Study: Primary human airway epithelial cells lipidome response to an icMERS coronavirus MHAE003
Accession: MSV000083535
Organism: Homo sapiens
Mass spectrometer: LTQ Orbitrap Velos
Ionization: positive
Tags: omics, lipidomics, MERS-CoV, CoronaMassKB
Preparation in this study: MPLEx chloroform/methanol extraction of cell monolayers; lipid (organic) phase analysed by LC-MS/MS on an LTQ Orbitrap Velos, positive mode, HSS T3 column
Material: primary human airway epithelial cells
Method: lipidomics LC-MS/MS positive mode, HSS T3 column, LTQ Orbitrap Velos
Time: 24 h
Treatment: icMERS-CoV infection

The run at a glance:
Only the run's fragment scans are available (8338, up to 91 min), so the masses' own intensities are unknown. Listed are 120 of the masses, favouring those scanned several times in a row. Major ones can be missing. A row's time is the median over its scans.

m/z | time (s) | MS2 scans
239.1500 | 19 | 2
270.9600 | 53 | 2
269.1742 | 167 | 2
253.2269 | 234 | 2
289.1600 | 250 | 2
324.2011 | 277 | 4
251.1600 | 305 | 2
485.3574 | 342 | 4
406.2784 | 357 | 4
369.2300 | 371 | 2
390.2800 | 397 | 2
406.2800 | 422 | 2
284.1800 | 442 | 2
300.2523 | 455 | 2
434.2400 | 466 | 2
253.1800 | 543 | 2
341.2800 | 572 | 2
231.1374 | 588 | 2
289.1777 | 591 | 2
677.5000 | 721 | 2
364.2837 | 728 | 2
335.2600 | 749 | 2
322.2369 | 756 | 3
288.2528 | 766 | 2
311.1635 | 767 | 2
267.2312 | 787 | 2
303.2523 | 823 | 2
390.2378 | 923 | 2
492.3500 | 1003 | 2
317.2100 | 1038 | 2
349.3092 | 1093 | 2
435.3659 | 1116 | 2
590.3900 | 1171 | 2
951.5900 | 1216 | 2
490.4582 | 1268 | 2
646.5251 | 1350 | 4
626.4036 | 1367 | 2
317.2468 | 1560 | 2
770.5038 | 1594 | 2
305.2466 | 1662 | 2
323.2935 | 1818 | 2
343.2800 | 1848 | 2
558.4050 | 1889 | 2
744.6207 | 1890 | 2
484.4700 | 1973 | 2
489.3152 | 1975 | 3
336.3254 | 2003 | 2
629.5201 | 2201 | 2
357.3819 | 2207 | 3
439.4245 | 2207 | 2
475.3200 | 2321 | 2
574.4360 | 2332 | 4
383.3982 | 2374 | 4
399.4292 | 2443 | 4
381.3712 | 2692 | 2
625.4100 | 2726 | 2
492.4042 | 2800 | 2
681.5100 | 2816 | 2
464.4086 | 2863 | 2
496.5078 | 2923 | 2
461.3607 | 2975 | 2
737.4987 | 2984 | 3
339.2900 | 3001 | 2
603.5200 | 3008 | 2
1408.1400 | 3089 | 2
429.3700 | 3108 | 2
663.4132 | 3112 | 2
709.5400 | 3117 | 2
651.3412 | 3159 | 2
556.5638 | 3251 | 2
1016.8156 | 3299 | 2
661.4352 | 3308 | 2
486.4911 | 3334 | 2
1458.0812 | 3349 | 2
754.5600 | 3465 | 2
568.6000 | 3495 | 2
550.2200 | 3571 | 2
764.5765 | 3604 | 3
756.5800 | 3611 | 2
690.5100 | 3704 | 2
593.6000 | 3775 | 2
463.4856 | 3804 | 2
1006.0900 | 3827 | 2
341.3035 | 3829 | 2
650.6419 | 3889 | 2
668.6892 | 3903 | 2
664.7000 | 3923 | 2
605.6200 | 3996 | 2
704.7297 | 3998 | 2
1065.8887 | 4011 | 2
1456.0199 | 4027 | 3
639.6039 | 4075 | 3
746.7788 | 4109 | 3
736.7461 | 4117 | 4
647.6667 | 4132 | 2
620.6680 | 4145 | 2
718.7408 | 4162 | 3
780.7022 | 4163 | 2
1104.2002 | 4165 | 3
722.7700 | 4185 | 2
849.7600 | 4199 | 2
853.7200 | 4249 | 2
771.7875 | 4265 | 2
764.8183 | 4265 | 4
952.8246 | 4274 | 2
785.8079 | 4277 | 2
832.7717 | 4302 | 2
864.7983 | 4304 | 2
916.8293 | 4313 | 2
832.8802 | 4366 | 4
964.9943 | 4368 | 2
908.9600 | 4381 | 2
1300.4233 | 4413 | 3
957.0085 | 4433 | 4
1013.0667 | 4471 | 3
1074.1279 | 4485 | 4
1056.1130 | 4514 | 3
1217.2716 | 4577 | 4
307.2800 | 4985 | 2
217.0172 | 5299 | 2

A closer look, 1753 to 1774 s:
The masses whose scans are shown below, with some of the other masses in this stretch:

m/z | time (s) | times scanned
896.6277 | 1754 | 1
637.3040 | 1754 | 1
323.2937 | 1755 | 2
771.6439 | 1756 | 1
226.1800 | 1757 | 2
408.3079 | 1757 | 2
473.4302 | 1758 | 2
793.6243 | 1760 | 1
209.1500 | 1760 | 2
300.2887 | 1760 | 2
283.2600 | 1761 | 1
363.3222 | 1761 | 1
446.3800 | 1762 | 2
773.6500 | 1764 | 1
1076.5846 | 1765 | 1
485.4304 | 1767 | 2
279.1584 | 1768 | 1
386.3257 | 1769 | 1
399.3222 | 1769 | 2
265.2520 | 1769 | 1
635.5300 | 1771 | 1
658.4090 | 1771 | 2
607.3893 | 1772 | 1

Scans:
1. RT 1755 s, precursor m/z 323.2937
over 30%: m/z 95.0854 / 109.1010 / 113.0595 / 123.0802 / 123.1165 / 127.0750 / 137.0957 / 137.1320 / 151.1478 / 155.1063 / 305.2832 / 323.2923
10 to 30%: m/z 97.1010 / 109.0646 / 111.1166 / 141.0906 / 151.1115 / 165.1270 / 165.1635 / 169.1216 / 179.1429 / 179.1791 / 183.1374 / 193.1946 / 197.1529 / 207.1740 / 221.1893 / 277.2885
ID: Likely formula C21H38O2 ([M+H]+, ion C21H39O2+). Estimated probability 0.81.
Structure candidates for C21H38O2 [M+H]+, most likely first: 3-Hexadecyl-5-methylfuran-2(5H)-one, CCCCCCCCCCCCCCCCC1=CC(C)OC1=O 0.16 | none of these 0.84

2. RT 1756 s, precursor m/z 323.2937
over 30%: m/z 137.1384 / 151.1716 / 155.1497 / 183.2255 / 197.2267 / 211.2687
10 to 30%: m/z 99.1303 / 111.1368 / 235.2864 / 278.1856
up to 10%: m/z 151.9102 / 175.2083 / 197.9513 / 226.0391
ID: The ion is C21H39O2+. This scan alone may not settle the call. Some main peaks are unassigned, so the spectrum may be mixed.

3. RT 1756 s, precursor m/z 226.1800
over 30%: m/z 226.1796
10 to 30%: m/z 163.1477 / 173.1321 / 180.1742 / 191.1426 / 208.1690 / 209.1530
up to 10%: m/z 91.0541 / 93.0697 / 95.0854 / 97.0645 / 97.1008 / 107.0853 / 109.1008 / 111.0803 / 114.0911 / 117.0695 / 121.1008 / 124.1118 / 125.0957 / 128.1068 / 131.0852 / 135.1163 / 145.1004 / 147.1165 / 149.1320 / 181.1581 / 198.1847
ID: The ion is C13H24NO2+. Estimated probability 1.00.

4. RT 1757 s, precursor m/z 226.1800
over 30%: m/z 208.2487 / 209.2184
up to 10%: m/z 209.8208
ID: The ion is C13H24NO2+. This scan alone may not settle the call. Some main peaks are unassigned, so the spectrum may be mixed.

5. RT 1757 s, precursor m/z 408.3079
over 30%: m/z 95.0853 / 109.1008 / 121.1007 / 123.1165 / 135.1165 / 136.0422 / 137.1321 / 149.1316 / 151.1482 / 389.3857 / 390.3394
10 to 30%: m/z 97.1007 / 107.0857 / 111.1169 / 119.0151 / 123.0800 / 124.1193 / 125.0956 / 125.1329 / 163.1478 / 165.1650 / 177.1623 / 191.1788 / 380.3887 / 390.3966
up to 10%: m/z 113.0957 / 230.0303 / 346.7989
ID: Low-mass fragments fit 135.1165 C10H15+, 123.1165 C9H15+, 121.1007 C9H13+, 109.1008 C8H13+, 95.0853 C7H11+. No formula scored well. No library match.

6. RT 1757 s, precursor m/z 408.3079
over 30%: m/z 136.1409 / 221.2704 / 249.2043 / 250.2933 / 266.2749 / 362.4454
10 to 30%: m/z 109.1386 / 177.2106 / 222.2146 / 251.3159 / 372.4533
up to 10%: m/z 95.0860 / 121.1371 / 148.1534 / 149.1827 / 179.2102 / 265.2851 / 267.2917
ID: Best ion formula, uncertain: C24H42NO4+. This scan alone may not settle the call.

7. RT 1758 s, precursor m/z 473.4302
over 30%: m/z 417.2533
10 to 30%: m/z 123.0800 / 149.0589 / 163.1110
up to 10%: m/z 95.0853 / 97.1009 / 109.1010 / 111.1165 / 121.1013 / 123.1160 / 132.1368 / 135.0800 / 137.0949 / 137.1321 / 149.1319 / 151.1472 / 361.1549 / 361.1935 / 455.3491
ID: Low-mass fragments fit 137.1321 C10H17+, 123.1160 C9H15+, 109.1010 C8H13+, 97.1009 C7H13+. No formula scored well. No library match.

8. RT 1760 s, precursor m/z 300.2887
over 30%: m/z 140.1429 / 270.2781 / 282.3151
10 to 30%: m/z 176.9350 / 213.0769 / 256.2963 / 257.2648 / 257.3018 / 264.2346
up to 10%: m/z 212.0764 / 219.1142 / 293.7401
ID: Neutral losses: CH2O to 270.2781. Best ion formula, uncertain: C18H38NO2+. This scan alone may not settle the call.

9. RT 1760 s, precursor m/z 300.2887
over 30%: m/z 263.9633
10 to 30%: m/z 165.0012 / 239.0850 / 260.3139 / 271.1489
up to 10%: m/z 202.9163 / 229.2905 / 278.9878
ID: The ion is C18H38NO2+. Some main peaks are unassigned, so the spectrum may be mixed.

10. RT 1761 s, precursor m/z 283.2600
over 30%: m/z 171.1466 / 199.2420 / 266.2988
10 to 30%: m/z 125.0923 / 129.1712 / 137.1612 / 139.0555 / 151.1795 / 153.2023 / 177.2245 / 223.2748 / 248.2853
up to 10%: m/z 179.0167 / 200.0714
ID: Best ion formula, uncertain: C18H35O2+. This scan alone may not settle the call. Some main peaks are unassigned, so the spectrum may be mixed.

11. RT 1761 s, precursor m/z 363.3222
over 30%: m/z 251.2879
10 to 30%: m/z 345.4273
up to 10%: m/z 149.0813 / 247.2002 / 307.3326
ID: Best ion formula, uncertain: C22H44NaO2+. This ion alone may not settle the call.

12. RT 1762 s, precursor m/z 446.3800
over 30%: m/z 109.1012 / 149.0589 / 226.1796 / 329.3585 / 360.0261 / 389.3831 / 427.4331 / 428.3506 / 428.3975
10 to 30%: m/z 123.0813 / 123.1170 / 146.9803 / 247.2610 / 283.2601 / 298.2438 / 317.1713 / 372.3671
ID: Low-mass fragments fit 123.1170 C9H15+, 123.0813 C8H11O+, 109.1012 C8H13+. No formula scored well. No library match.

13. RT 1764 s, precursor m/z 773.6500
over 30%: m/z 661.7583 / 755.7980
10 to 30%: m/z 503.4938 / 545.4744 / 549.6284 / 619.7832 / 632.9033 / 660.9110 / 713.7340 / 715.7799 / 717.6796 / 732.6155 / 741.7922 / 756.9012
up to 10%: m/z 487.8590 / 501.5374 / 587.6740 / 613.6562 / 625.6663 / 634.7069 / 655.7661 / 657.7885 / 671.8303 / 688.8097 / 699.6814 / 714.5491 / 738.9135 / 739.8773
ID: The ion is C44H90N2O6P+. This scan alone may not settle the call. Some main peaks are unassigned, so the spectrum may be mixed.

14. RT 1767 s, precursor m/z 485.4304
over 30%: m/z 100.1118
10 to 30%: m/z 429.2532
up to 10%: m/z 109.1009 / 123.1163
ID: Low-mass fragments fit 100.1118 C6H14N+. Candidate ion formulas, none certain: C28H57N2O4+, score 0.72. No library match.

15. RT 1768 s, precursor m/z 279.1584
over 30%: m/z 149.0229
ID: Tentatively Dibutyl phthalate, CCCCOC(=O)c1ccccc1C(=O)OCCCC or a related isomer (C16H22O4, [M+H]+). Estimated probability 0.52. Likely class: Benzene and substituted derivatives.

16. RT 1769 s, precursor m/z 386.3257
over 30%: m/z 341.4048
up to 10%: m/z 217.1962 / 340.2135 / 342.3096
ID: Best ion formula, uncertain: C22H44NO4+. Some main peaks are unassigned, so the spectrum may be mixed.

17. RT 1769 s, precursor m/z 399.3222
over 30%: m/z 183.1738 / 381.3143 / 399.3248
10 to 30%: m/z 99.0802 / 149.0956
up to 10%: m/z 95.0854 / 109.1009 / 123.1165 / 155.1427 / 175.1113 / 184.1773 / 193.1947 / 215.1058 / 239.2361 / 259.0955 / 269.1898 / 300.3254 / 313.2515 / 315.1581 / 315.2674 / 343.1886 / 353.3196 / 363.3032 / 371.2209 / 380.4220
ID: Neutral losses: H2O to 381.3143. Best ion formula, uncertain: C27H43O2+. Estimated probability 0.80.

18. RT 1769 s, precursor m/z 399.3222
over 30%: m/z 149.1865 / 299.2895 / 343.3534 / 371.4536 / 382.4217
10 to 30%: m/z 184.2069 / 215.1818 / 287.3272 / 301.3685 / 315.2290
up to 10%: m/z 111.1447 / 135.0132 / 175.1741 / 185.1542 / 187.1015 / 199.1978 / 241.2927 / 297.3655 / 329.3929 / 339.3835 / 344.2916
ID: Best ion formula, uncertain: C27H43O2+. This scan alone may not settle the call. Some main peaks are unassigned, so the spectrum may be mixed.

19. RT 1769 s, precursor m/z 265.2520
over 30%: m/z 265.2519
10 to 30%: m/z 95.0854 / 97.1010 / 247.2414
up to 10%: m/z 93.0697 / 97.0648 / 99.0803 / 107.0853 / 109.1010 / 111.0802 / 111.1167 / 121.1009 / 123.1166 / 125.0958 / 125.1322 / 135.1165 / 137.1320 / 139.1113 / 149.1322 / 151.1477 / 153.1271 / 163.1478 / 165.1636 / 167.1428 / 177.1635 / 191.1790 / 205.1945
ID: The ion is C18H33O+. Estimated probability 1.00. Likely class: Fatty Acyls.

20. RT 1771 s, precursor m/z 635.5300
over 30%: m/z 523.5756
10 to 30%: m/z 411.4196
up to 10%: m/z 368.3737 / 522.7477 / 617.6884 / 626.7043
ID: Reads as inorganic or metal-containing ion. This scan alone may not settle the call. Estimated probability 0.78.

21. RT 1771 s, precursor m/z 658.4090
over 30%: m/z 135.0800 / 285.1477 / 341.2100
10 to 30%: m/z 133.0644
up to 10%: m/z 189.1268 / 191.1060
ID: Likely formula C41H52O6 ([M+NH4]+, ion C41H56NO6+). Estimated probability 0.87. Likely class: Benzene and substituted derivatives.
Structure candidates for C41H52O6 [M+NH4]+, most likely first: CC(C)(C)c1ccc(OCC(O)COc2ccc(C(C)(C)c3ccc(OCC(O)COc4ccc(C(C)(C)C)cc4)cc3)cc2)cc1 (in silico) 0.22 | none of these 0.78

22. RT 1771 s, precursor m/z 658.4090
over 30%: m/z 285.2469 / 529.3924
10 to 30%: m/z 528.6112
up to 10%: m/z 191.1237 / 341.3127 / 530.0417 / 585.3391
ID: Best ion formula, uncertain: C41H56NO6+. Estimated probability 0.85. Likely class: Benzene and substituted derivatives. This scan alone may not settle the call.

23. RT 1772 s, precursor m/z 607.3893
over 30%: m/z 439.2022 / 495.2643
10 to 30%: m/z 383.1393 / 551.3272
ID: Neutral losses: C4H8 to 551.3272. Likely formula C38H55O4P ([M+H]+, ion C38H56O4P+). Estimated probability 0.88. Likely class: Organic phosphoric acids and derivatives.
Structure candidates for C38H55O4P [M+H]+, most likely first: CC(C)(C)c1ccc(OP(=O)(Oc2ccc(C(C)(C)C)cc2C(C)(C)C)Oc2ccc(C(C)(C)C)cc2C(C)(C)C)cc1 (in silico) 0.16 | (2-tert-butylphenyl) bis(2,4-ditert-butylphenyl) phosphate, CC(C)(C)c1ccc(OP(=O)(Oc2ccccc2C(C)(C)C)Oc2ccc(C(C)(C)C)cc2C(C)(C)C)c(C(C)(C)C)c1 0.04 | none of these 0.80

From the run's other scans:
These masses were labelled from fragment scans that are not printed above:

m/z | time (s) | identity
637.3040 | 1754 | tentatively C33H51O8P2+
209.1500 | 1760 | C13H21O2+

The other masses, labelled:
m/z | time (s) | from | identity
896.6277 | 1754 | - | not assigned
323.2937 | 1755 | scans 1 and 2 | probably C21H38O2 [M+H]+
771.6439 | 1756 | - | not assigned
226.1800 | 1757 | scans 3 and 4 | C13H24NO2+
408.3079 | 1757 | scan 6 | tentatively C24H42NO4+
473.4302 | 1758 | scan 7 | not assigned
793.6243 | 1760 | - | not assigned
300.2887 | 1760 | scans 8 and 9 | tentatively C18H38NO2+
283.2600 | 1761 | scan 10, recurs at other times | tentatively C18H35O2+ (the spectrum may be mixed) (perhaps background, or a peak's tail)
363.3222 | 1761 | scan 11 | tentatively C22H44NaO2+
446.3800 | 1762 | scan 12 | not assigned
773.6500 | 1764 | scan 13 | probably C44H90N2O6P+ (the spectrum may be mixed)
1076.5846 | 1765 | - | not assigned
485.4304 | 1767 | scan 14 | not assigned
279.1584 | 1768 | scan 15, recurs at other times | tentatively Dibutyl phthalate or an isomer, C16H22O4 [M+H]+, usually a lab contaminant (perhaps background, or a peak's tail)
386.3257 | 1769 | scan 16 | tentatively C22H44NO4+ (the spectrum may be mixed)
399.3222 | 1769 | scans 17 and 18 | tentatively C27H43O2+
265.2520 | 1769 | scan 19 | C18H33O+
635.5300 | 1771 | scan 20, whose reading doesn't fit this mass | not assigned
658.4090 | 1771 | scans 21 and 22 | probably C41H52O6 [M+NH4]+
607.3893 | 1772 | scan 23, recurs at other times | probably C38H55O4P [M+H]+ (perhaps background, or a peak's tail)